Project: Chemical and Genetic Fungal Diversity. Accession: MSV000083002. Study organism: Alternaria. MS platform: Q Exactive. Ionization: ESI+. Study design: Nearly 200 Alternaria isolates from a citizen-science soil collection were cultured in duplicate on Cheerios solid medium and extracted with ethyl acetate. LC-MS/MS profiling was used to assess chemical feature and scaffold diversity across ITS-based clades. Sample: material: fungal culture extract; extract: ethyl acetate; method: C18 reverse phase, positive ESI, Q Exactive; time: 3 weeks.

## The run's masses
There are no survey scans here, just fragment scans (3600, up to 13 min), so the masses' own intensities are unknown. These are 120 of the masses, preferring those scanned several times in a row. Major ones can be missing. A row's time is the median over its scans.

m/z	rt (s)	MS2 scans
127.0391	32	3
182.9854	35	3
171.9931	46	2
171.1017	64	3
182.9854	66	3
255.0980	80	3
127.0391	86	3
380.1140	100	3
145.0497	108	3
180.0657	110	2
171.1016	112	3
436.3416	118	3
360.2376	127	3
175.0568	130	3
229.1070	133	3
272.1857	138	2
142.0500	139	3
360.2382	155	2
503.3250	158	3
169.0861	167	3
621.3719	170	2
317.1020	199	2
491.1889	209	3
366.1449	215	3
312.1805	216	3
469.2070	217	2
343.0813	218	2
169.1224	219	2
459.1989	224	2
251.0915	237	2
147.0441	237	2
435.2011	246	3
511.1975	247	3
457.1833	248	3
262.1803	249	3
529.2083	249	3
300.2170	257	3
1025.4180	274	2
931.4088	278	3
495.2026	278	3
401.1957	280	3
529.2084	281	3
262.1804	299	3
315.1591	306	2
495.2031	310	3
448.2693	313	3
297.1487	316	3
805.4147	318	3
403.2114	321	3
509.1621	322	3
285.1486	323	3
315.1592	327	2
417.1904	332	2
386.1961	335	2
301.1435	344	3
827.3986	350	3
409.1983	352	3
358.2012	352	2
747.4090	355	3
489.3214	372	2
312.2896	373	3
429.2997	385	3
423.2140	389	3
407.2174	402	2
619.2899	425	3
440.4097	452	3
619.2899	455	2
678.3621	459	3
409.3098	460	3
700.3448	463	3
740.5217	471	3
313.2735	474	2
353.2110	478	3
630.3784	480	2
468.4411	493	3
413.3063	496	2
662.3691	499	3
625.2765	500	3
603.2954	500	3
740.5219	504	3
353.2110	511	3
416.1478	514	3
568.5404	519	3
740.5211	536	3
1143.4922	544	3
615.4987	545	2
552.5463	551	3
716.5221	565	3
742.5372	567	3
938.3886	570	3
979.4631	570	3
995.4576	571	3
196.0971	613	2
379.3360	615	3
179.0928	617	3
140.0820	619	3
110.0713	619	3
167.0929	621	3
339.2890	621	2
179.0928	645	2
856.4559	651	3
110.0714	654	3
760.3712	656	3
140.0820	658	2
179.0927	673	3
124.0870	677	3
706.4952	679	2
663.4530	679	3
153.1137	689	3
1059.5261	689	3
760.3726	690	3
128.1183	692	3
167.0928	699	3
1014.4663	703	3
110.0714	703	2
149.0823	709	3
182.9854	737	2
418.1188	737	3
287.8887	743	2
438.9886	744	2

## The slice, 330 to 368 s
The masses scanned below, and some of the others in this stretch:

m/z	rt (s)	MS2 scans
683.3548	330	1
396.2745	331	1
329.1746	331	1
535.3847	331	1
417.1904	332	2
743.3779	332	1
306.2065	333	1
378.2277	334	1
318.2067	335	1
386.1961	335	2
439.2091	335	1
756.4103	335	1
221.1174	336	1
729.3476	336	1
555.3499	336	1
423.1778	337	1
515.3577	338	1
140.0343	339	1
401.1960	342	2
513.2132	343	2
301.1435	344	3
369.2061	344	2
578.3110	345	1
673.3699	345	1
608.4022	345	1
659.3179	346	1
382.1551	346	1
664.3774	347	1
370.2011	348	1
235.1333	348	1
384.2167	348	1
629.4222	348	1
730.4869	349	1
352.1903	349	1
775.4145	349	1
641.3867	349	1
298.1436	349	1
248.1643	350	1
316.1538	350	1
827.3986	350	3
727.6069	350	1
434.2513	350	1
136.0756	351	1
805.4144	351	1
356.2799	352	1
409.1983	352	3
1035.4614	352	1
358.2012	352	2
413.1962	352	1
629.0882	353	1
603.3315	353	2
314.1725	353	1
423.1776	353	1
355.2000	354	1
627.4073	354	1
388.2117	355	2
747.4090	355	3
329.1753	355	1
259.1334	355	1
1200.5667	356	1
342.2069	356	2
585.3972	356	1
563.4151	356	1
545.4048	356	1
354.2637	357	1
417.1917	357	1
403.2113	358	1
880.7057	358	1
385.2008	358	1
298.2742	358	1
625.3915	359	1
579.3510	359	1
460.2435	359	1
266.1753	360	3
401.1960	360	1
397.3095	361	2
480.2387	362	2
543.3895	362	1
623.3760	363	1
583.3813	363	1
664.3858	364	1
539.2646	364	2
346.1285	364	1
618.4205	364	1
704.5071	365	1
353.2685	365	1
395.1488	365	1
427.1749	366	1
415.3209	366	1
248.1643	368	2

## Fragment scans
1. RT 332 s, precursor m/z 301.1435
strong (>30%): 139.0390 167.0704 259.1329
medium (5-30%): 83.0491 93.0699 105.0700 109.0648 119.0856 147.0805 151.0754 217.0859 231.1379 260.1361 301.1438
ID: Composition C18H21O4+; not identified further.
Annotated peaks: 83.0491 = C5H7O+ | 93.0699 = C7H9+ | 105.0700 = C8H9+ | 109.0648 = C7H9O+ | 119.0856 = C9H11+ | 139.0390 = C7H7O3+ | 147.0805 = C10H11O+ | 151.0754 = C9H11O2+ | 167.0704 = C9H11O3+ | 217.0859 = C13H13O3+ loss of C5H8O | 231.1379 = C15H19O2+ loss of C3H2O2 | 259.1329 = C16H19O3+ loss of C2H2O | 301.1438 = C18H21O4+ (precursor)

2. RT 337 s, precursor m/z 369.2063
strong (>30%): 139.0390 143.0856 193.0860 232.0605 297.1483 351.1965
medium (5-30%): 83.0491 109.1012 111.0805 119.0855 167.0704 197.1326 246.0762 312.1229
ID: Composition C23H29O4+; not identified further.
Annotated peaks: 83.0491 = C5H7O+ | 109.1012 = C8H13+ | 111.0805 = C7H11O+ | 119.0855 = C9H11+ | 139.0390 = C7H7O3+ | 143.0856 = C11H11+ | 167.0704 = C9H11O3+ | 193.0860 = C11H13O3+ | 197.1326 = C15H17+ | 297.1483 = C19H21O3+ loss of C4H8O | 351.1965 = C23H27O3+ loss of H2O

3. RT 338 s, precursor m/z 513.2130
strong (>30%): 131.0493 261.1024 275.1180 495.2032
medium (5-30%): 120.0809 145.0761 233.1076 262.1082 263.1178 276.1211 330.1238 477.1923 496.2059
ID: C29H29N4O5+; most likely C29H28N4O5 as [M+H]+. No structure assigned. Class: Carboxylic acids and derivatives.
Annotated peaks: 120.0809 = C8H10N+ | 131.0493 = C9H7O+ | 145.0761 = C9H9N2+ | 233.1076 = C16H13N2+ | 261.1024 = C17H13N2O+ | 263.1178 = C17H15N2O+ | 275.1180 = C18H15N2O+ | 330.1238 = C20H16N3O2+ | 477.1923 = C29H25N4O3+ loss of 2 H2O | 495.2032 = C29H27N4O4+ loss of H2O

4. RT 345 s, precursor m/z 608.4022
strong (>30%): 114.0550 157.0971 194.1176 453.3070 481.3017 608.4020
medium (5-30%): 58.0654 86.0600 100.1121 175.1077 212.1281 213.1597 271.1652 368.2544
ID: C31H54N5O7+; most likely C31H53N5O7 as [M+H]+. No structure assigned. Class: Peptidomimetics.
Chance of each structure for C31H53N5O7 [M+H]+: CCC(C)C1NC(=O)C2CCCN2C(=O)C(C(C)CC)OC(=O)CCNC(=O)C(C)N(C)C(=O)C(C(C)CC)N(C)C1=O, p=7% | CCC(C)C1N=C(O)C2CCCN2C(=O)C(CC(C)C)OC(=O)CCN=C(O)C(C)N(C)C(=O)C(C(C)CC)N(C)C1=O, p=6% | other, p=87%
Annotated peaks: 58.0654 = C3H8N+ | 86.0600 = C4H8NO+ | 100.1121 = C6H14N+ | 114.0550 = C5H8NO2+ | 157.0971 = C7H13N2O2+ | 175.1077 = C7H15N2O3+ | 194.1176 = C11H16NO2+ | 212.1281 = C11H18NO3+ | 213.1597 = C11H21N2O2+ | 271.1652 = C13H23N2O4+ | 368.2544 = C19H34N3O4+ | 453.3070 = C23H41N4O5+ | 481.3017 = C24H41N4O6+ | 608.4020 = C31H54N5O7+ (precursor)

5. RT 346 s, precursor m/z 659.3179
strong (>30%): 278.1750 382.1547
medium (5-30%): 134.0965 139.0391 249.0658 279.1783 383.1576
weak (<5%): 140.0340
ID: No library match. Formula: undetermined. By mass alone: 139.0391 C7H7O3+, 134.0965 C9H12N+.

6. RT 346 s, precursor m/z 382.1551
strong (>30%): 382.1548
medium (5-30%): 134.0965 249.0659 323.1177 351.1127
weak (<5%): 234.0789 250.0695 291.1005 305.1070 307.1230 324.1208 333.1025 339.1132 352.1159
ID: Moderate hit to Benzomalvin-A, c12ccccc1-n1c(nc3ccccc3c1=O)C(Cc1ccccc1)N(C)C2=O; C24H19N3O2 as [M+H]+. The formula is firmer than the structure. Compound class: Pyrimidodiazepines.
Annotated peaks: 134.0965 = C9H12N+ | 234.0789 = C15H10N2O+• | 249.0659 = C15H9N2O2+ | 291.1005 = C17H13N3O2+• | 305.1070 = C22H13N2+ loss of C2H7NO2 | 307.1230 = C22H15N2+ loss of C2H5NO2 | 323.1177 = C22H15N2O+ loss of C2H5NO | 333.1025 = C23H13N2O+ | 351.1127 = C23H15N2O2+ loss of CH5N | 382.1548 = C24H20N3O2+ (precursor)

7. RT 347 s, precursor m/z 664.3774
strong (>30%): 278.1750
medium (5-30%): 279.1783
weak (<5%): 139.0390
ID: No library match. Tentative formulas, best first: C32H55N3NaO10+ 0.56. The first would be C32H55N3O10 as [M+Na]+. If C32H55N3NaO10+: fragments: 278.1750 C16H24NO3+, 139.0390 C7H7O3+.

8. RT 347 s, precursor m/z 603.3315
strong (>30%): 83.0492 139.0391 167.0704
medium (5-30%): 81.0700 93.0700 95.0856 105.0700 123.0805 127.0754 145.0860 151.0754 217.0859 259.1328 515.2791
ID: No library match. Tentative formulas, best first: C37H47O7+ 0.71. The first would be C37H46O7 as [M+H]+. If C37H47O7+: peaks explained: 515.2791 C33H39O5+, 259.1328 C16H19O3+, 217.0859 C13H13O3+, 167.0704 C9H11O3+, 151.0754 C9H11O2+, 145.0860 C7H13O3+, 139.0391 C7H7O3+, 127.0754 C7H11O2+, 123.0805 C8H11O+, 105.0700 C8H9+, 95.0856 C7H11+, 93.0700 C7H9+, 83.0492 C5H7O+, 81.0700 C6H9+.

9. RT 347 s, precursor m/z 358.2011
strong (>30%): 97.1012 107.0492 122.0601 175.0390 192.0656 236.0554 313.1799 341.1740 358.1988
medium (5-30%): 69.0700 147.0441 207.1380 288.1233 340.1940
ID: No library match. Formula: undetermined. Mass differences fit NH3 to 341.1740, CH3NO to 313.1799. By mass alone: 122.0601 C7H8NO+, 107.0492 C7H7O+, 97.1012 C7H13+, 69.0700 C5H9+.

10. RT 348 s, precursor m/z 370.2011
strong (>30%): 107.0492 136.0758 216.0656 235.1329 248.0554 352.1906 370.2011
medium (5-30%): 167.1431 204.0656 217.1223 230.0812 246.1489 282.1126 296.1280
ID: Composition C22H28NO4+; not identified further.
Annotated peaks: 107.0492 = C7H7O+ | 136.0758 = C8H10NO+ | 167.1431 = C11H19O+ | 204.0656 = C11H10NO3+ | 216.0656 = C12H10NO3+ | 217.1223 = C14H17O2+ | 230.0812 = C13H12NO3+ | 235.1329 = C14H19O3+ | 246.1489 = C15H20NO2+ | 282.1126 = C17H16NO3+ loss of C5H12O | 296.1280 = C18H18NO3+ loss of C4H10O | 352.1906 = C22H26NO3+ loss of H2O | 370.2011 = C22H28NO4+ (precursor)

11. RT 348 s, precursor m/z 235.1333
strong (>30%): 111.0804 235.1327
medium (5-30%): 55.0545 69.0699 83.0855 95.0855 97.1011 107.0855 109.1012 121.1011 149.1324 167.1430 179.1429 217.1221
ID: Composition C14H19O3+; not identified further.
Annotated peaks: 55.0545 = C4H7+ | 69.0699 = C5H9+ | 83.0855 = C6H11+ | 95.0855 = C7H11+ | 97.1011 = C7H13+ | 107.0855 = C8H11+ | 109.1012 = C8H13+ | 111.0804 = C7H11O+ | 121.1011 = C9H13+ | 149.1324 = C11H17+ loss of C3H2O3 | 179.1429 = C12H19O+ loss of C2O2 | 217.1221 = C14H17O2+ loss of H2O | 235.1327 = C14H19O3+ (precursor)

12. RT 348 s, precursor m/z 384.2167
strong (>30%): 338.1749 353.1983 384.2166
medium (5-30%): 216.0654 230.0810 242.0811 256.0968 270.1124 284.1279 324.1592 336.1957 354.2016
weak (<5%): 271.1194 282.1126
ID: C23H30NO4+; most likely C23H29NO4 as [M+H]+. No structure assigned.
Annotated peaks: 216.0654 = C12H10NO3+ | 230.0810 = C13H12NO3+ | 242.0811 = C14H12NO3+ | 256.0968 = C15H14NO3+ | 270.1124 = C16H16NO3+ | 282.1126 = C17H16NO3+ | 284.1279 = C17H18NO3+ | 324.1592 = C20H22NO3+ loss of C3H8O | 336.1957 = C22H26NO2+ loss of CH4O2 | 338.1749 = C21H24NO3+ loss of C2H6O | 353.1983 = C22H27NO3+• | 384.2166 = C23H30NO4+ (precursor)

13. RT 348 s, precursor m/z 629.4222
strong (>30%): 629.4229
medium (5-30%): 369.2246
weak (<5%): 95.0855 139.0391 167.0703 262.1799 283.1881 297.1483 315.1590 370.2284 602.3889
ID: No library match. Formula: undetermined. By mass alone: 139.0391 C7H7O3+, 95.0855 C7H11+.

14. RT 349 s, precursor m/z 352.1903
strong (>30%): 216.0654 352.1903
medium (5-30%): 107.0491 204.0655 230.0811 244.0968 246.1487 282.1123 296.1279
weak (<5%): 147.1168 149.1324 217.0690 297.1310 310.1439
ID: Composition C22H26NO3+; not identified further.
Annotated peaks: 107.0491 = C7H7O+ | 147.1168 = C11H15+ | 149.1324 = C11H17+ | 204.0655 = C11H10NO3+ | 216.0654 = C12H10NO3+ | 230.0811 = C13H12NO3+ | 244.0968 = C14H14NO3+ | 246.1487 = C15H20NO2+ | 282.1123 = C17H16NO3+ loss of C5H10 | 296.1279 = C18H18NO3+ loss of C4H8 | 310.1439 = C19H20NO3+ loss of C3H6 | 352.1903 = C22H26NO3+ (precursor)

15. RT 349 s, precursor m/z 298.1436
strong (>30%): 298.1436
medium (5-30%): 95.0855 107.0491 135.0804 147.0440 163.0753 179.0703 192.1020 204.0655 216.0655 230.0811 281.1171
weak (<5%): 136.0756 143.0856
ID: Composition C18H20NO3+; not identified further. May be an in-source fragment.
Annotated peaks: 95.0855 = C7H11+ | 107.0491 = C7H7O+ | 135.0804 = C9H11O+ | 136.0756 = C8H10NO+ | 143.0856 = C11H11+ | 147.0440 = C9H7O2+ | 163.0753 = C10H11O2+ | 179.0703 = C10H11O3+ | 192.1020 = C11H14NO2+ | 204.0655 = C11H10NO3+ loss of C7H10 | 216.0655 = C12H10NO3+ loss of C6H10 | 230.0811 = C13H12NO3+ loss of C5H8 | 281.1171 = C18H17O3+ loss of NH3 | 298.1436 = C18H20NO3+ (precursor)

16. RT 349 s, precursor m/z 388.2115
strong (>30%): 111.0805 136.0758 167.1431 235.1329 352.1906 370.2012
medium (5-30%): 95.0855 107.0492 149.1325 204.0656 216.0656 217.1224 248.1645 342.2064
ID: Composition C22H30NO5+; not identified further.
Annotated peaks: 95.0855 = C7H11+ | 107.0492 = C7H7O+ | 111.0805 = C7H11O+ | 136.0758 = C8H10NO+ | 149.1325 = C11H17+ | 167.1431 = C11H19O+ | 204.0656 = C11H10NO3+ | 216.0656 = C12H10NO3+ | 217.1224 = C14H17O2+ | 235.1329 = C14H19O3+ | 248.1645 = C15H22NO2+ | 342.2064 = C21H28NO3+ loss of CH2O2 | 352.1906 = C22H26NO3+ loss of 2 H2O | 370.2012 = C22H28NO4+ loss of H2O

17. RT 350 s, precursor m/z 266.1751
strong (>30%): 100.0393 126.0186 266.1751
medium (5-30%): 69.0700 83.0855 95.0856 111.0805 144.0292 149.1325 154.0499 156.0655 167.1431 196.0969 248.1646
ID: Composition C15H24NO3+; not identified further.
Annotated peaks: 69.0700 = C5H9+ | 83.0855 = C6H11+ | 95.0856 = C7H11+ | 100.0393 = C4H6NO2+ | 111.0805 = C7H11O+ | 126.0186 = C5H4NO3+ | 149.1325 = C11H17+ | 154.0499 = C7H8NO3+ | 156.0655 = C7H10NO3+ | 167.1431 = C11H19O+ loss of C4H5NO2 | 196.0969 = C10H14NO3+ loss of C5H10 | 248.1646 = C15H22NO2+ loss of H2O | 266.1751 = C15H24NO3+ (precursor)

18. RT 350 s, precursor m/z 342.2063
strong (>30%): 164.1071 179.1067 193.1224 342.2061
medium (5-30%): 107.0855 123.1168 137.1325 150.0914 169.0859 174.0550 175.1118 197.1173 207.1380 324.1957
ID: Composition C21H28NO3+; not identified further.
Annotated peaks: 107.0855 = C8H11+ | 123.1168 = C9H15+ | 137.1325 = C10H17+ | 150.0914 = C9H12NO+ | 164.1071 = C10H14NO+ | 169.0859 = C9H13O3+ | 174.0550 = C10H8NO2+ | 175.1118 = C12H15O+ | 179.1067 = C11H15O2+ | 193.1224 = C12H17O2+ | 197.1173 = C11H17O3+ | 207.1380 = C13H19O2+ | 324.1957 = C21H26NO2+ loss of H2O | 342.2061 = C21H28NO3+ (precursor)

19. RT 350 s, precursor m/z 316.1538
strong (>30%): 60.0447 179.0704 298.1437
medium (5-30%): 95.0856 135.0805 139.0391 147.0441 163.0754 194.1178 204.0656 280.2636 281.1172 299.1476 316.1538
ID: C18H22NO4+; most likely C18H21NO4 as [M+H]+. No structure assigned.
Annotated peaks: 60.0447 = C2H6NO+ | 95.0856 = C7H11+ | 135.0805 = C9H11O+ | 139.0391 = C7H7O3+ | 147.0441 = C9H7O2+ | 163.0754 = C10H11O2+ | 179.0704 = C10H11O3+ | 194.1178 = C11H16NO2+ | 204.0656 = C11H10NO3+ | 281.1172 = C18H17O3+ loss of H2O + NH3 | 298.1437 = C18H20NO3+ loss of H2O | 316.1538 = C18H22NO4+ (precursor)

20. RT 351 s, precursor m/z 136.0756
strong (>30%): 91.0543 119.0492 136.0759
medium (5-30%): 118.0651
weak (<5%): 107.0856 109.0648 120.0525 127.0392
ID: Composition C8H10NO+; not identified further.
Annotated peaks: 91.0543 = C7H7+ loss of CH3NO | 109.0648 = C7H9O+ loss of HCN | 118.0651 = C8H8N+ loss of H2O | 119.0492 = C8H7O+ loss of NH3 | 136.0759 = C8H10NO+ (precursor)

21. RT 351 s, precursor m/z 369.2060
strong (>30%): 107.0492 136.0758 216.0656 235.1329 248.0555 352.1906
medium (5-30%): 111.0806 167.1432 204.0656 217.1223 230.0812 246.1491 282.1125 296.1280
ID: Composition C23H29O4+; not identified further. A better scan would help confirm this. Some main peaks are unassigned, so the spectrum may be mixed.

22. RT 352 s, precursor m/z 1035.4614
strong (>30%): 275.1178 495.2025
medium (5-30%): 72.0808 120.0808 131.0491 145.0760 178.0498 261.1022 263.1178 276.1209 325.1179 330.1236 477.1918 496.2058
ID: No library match. Formula: undetermined. By mass alone: 145.0760 C9H9N2+, 120.0808 C8H10N+, 72.0808 C4H10N+.

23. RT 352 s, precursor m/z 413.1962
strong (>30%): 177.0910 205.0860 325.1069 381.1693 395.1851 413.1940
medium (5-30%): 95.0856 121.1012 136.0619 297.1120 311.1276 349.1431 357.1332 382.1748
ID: Composition C24H29O6+; not identified further.
Annotated peaks: 95.0856 = C7H11+ | 121.1012 = C9H13+ | 177.0910 = C11H13O2+ | 205.0860 = C12H13O3+ | 297.1120 = C18H17O4+ | 311.1276 = C19H19O4+ | 325.1069 = C19H17O5+ loss of C5H12O | 349.1431 = C22H21O4+ | 357.1332 = C20H21O6+ loss of C4H8 | 381.1693 = C23H25O5+ loss of CH4O | 395.1851 = C24H27O5+ loss of H2O | 413.1940 = C24H29O6+ (precursor)

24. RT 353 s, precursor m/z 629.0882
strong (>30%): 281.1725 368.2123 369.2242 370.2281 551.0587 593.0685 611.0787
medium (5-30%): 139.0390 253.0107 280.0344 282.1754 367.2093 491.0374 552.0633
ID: [M+Na]+ of C30H22O14; a weak lead is Xanthoepocin 130120, COC12OC1(C13OC1(OC)C(=O)c1cc4cc(C)oc(=O)c4c(O)c1C3O)C(O)c1c(cc3cc(C)oc(=O)c3c1O)C2=O or something close to it. This ion alone may not settle the call.
Annotated peaks: 139.0390 = C7H7O3+ | 280.0344 = C14H9NaO5+• | 551.0587 = C28H16NaO11+ loss of C2H6O3 | 611.0787 = C30H20NaO13+ loss of H2O

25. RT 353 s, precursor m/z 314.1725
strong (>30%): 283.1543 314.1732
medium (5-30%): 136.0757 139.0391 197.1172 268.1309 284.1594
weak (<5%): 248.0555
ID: C17H25NNaO3+; most likely C17H25NO3 as [M+Na]+. No structure assigned.
Chance of each structure for C17H25NO3 [M+Na]+: Chromenopyridin A, COn1ccc2c(c1=O)C1C(C)CC(C)CC1(C)C(C)O2, p=9% | CON1C=CC23CC(C)CCC2OC2=C3C(CC(O)C2)C1, p=9% | other, p=82%
Annotated peaks: 136.0757 = C8H10NO+ | 139.0391 = C7H7O3+ | 197.1172 = C11H17O3+ | 268.1309 = C15H19NNaO2+ loss of C2H6O | 283.1543 = C16H22NNaO2+• | 314.1732 = C17H25NNaO3+ (precursor)

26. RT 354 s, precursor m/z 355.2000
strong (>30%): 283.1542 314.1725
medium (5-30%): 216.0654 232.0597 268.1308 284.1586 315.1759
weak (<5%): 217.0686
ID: Ion formula probably C19H28N2NaO3+. This ion alone may not settle the call.
Annotated peaks: 216.0654 = C12H10NO3+ | 268.1308 = C15H19NNaO2+ loss of C4H9NO | 283.1542 = C16H22NNaO2+• | 314.1725 = C17H25NNaO3+ loss of C2H3N

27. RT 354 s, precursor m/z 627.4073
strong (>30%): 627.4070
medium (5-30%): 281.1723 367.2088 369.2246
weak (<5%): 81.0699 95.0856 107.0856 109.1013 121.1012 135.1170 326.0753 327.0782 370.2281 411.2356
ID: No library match. Tentative formulas, best first: C32H60NaO10+ 0.10. By mass alone: 135.1170 C10H15+, 121.1012 C9H13+, 109.1013 C8H13+, 107.0856 C8H11+, 95.0856 C7H11+, 81.0699 C6H9+.

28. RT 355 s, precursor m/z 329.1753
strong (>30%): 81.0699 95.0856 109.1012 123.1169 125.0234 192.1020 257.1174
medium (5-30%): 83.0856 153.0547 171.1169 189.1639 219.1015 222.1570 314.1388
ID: Ion formula probably C20H25O4+.
Annotated peaks: 81.0699 = C6H9+ | 83.0856 = C6H11+ | 95.0856 = C7H11+ | 109.1012 = C8H13+ | 123.1169 = C9H15+ | 125.0234 = C6H5O3+ | 153.0547 = C8H9O3+ | 171.1169 = C13H15+ | 189.1639 = C14H21+ | 219.1015 = C13H15O3+ | 257.1174 = C16H17O3+ loss of C4H8O

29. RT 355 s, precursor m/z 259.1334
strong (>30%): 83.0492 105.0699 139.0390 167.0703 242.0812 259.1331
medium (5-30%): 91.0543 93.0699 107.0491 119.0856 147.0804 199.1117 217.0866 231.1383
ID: Composition C16H19O3+; not identified further.
Annotated peaks: 83.0492 = C5H7O+ | 91.0543 = C7H7+ | 93.0699 = C7H9+ | 105.0699 = C8H9+ | 107.0491 = C7H7O+ | 119.0856 = C9H11+ | 139.0390 = C7H7O3+ | 147.0804 = C10H11O+ | 167.0703 = C9H11O3+ loss of C7H8 | 199.1117 = C14H15O+ loss of C2H4O2 | 217.0866 = C13H13O3+ loss of C3H6 | 231.1383 = C15H19O2+ loss of CO | 259.1331 = C16H19O3+ (precursor)

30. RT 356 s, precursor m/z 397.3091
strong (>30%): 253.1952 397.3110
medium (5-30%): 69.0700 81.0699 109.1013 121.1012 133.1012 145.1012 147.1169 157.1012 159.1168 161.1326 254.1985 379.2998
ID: Composition C27H41O2+; not identified further.
Annotated peaks: 69.0700 = C5H9+ | 81.0699 = C6H9+ | 109.1013 = C8H13+ | 121.1012 = C9H13+ | 133.1012 = C10H13+ | 145.1012 = C11H13+ | 147.1169 = C11H15+ | 157.1012 = C12H13+ | 159.1168 = C12H15+ | 161.1326 = C12H17+ | 253.1952 = C19H25+ | 379.2998 = C27H39O+ loss of H2O | 397.3110 = C27H41O2+ (precursor)

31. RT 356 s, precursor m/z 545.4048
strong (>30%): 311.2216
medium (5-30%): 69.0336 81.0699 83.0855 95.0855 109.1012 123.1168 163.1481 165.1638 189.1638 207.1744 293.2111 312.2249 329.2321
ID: Ion formula probably C30H57O8+.
Annotated peaks: 69.0336 = C4H5O+ | 81.0699 = C6H9+ | 83.0855 = C6H11+ | 95.0855 = C7H11+ | 109.1012 = C8H13+ | 123.1168 = C9H15+ | 163.1481 = C12H19+ | 165.1638 = C12H21+ | 189.1638 = C14H21+ | 207.1744 = C14H23O+ | 293.2111 = C18H29O3+ | 311.2216 = C18H31O4+ | 329.2321 = C18H33O5+

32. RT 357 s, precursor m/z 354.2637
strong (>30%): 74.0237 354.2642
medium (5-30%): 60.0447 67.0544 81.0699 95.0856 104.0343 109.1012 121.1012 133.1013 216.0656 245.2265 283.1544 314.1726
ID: Composition C20H36NO4+; not identified further.
Annotated peaks: 60.0447 = C2H6NO+ | 67.0544 = C5H7+ | 74.0237 = C2H4NO2+ | 81.0699 = C6H9+ | 95.0856 = C7H11+ | 104.0343 = C3H6NO3+ | 109.1012 = C8H13+ | 121.1012 = C9H13+ | 133.1013 = C10H13+ | 245.2265 = C18H29+ | 354.2642 = C20H36NO4+ (precursor)

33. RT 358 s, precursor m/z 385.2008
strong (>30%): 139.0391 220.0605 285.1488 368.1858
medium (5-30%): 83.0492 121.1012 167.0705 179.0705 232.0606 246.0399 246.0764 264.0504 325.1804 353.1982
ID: C23H29O5+; most likely C23H28O5 as [M+H]+. No structure assigned.
Annotated peaks: 83.0492 = C5H7O+ | 121.1012 = C9H13+ | 139.0391 = C7H7O3+ | 167.0705 = C9H11O3+ | 179.0705 = C10H11O3+ | 285.1488 = C18H21O3+ | 325.1804 = C21H25O3+ loss of C2H4O2

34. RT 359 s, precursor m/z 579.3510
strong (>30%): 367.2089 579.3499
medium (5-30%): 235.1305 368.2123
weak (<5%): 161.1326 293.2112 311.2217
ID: C30H52NaO9+; most likely C30H52O9 as [M+Na]+. No structure assigned.
Annotated peaks: 161.1326 = C12H17+ | 235.1305 = C12H20NaO3+ | 293.2112 = C18H29O3+ | 311.2217 = C18H31O4+ | 367.2089 = C18H32NaO6+ | 579.3499 = C30H52NaO9+ (precursor)

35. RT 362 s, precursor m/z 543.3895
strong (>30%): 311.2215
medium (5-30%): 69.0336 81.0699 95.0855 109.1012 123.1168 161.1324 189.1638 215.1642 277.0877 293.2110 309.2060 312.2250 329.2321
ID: Ion formula probably C30H55O8+.
Annotated peaks: 69.0336 = C4H5O+ | 81.0699 = C6H9+ | 95.0855 = C7H11+ | 109.1012 = C8H13+ | 123.1168 = C9H15+ | 161.1324 = C12H17+ | 189.1638 = C14H21+ | 215.1642 = C12H23O3+ | 293.2110 = C18H29O3+ | 309.2060 = C18H29O4+ | 311.2215 = C18H31O4+ | 329.2321 = C18H33O5+

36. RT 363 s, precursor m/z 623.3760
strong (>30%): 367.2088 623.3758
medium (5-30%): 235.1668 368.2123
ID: C32H56NaO10+; most likely C32H56O10 as [M+Na]+. No structure assigned.
Annotated peaks: 235.1668 = C13H24NaO2+ | 367.2088 = C18H32NaO6+ | 623.3758 = C32H56NaO10+ (precursor)

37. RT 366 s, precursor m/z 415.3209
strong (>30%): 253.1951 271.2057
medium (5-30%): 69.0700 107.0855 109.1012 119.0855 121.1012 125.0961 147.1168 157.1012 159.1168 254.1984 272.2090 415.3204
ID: Formula C27H42O3, ion [M+H]+. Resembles diosgenin (CC1CCC2(OC1)OC1CC3C4CC=C5CC(O)CCC5(C)C4CCC3(C)C1C2C) but not peak for peak; possibly an isomer. Class: Prenol lipids.
Annotated peaks: 107.0855 = C8H11+ | 109.1012 = C8H13+ | 119.0855 = C9H11+ | 121.1012 = C9H13+ | 147.1168 = C11H15+ | 157.1012 = C12H13+ | 159.1168 = C12H15+ | 253.1951 = C19H25+ | 271.2057 = C19H27O+ | 415.3204 = C27H43O3+ (precursor)

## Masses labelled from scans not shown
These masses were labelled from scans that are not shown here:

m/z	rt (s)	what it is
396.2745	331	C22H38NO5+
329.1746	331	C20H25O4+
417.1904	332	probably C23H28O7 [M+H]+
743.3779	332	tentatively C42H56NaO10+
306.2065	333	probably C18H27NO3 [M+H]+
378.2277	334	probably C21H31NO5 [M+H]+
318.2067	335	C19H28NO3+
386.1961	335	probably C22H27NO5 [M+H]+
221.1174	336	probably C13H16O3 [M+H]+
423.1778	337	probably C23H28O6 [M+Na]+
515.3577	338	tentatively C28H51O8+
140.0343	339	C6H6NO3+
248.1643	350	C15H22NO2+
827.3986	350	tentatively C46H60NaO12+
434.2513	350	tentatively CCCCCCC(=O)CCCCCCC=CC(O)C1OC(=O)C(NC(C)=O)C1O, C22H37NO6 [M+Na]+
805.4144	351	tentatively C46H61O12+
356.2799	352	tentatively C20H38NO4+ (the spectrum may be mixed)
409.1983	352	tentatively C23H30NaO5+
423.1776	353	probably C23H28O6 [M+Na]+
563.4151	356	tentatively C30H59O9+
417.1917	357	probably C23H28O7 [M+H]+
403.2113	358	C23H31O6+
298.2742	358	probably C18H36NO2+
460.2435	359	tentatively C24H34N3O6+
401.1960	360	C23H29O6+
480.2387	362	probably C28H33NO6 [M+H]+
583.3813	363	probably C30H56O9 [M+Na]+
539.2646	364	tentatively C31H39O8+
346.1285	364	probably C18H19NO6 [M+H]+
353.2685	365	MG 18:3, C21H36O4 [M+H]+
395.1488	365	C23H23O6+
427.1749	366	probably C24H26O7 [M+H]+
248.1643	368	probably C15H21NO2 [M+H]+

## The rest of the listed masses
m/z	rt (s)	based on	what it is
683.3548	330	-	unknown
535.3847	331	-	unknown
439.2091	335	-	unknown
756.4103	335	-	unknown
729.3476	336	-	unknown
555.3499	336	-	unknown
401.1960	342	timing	probably [M+H]+ of the molecule that gives 423.1778 (C23H28O6)
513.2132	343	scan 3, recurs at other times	probably C29H28N4O5 [M+H]+ (perhaps background, or a peak's tail)
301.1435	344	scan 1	C18H21O4+
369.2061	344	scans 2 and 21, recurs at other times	C23H29O4+ (perhaps background, or a peak's tail)
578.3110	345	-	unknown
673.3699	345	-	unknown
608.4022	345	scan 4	probably C31H53N5O7 [M+H]+
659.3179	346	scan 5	unknown
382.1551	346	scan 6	tentatively Benzomalvin-A or an isomer, C24H19N3O2 [M+H]+
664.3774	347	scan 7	unknown
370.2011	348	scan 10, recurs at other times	C22H28NO4+ (perhaps background, or a peak's tail)
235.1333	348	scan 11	C14H19O3+
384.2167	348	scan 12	probably C23H29NO4 [M+H]+
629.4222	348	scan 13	unknown
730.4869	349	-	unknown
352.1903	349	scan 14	C22H26NO3+
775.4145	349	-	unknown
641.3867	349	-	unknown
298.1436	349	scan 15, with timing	probably [M+H-H2O]+ of the molecule that gives 316.1538 (C18H21NO4)
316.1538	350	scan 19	probably C18H21NO4 [M+H]+
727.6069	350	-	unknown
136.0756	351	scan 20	C8H10NO+
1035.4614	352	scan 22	unknown
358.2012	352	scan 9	unknown
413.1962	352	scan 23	C24H29O6+
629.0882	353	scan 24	tentatively Xanthoepocin 130120 or an isomer, C30H22O14 [M+Na]+
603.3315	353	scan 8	unknown
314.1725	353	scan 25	probably C17H25NO3 [M+Na]+
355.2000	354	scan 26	tentatively C19H28N2NaO3+
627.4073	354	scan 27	unknown
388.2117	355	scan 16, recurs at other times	C22H30NO5+ (perhaps background, or a peak's tail)
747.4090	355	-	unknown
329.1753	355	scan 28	tentatively C20H25O4+
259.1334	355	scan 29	C16H19O3+
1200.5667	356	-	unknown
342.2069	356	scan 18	C21H28NO3+
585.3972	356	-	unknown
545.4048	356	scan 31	tentatively C30H57O8+
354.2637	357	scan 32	C20H36NO4+
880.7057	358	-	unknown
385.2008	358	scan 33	probably C23H28O5 [M+H]+
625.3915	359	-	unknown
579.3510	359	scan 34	probably C30H52O9 [M+Na]+
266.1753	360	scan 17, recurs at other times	C15H24NO3+ (perhaps background, or a peak's tail)
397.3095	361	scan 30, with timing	probably [M+H-H2O]+ of the molecule that gives 415.3209 (tentatively diosgenin or an isomer)
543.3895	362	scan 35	tentatively C30H55O8+
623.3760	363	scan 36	probably C32H56O10 [M+Na]+
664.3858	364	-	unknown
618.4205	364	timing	probably [M+NH4]+ of the molecule that gives 623.3760 (C32H56O10)
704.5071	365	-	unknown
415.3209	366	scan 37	tentatively diosgenin or an isomer, C27H42O3 [M+H]+

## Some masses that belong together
- At 337 s, 2 masses probably come from one molecule, C23H28O6: 423.1778 [M+Na]+ and 401.1960 [M+H]+.
- At 350 s, 2 masses probably come from one molecule, C18H21NO4: 316.1538 [M+H]+ and 298.1436 [M+H-H2O]+.
- At 363 s, 2 masses probably come from one molecule, C32H56O10: 623.3760 [M+Na]+ and 618.4205 [M+NH4]+.
- At 366 s, 2 masses probably come from one molecule, tentatively diosgenin or an isomer (C27H42O3): 415.3209 [M+H]+ and 397.3095 [M+H-H2O]+.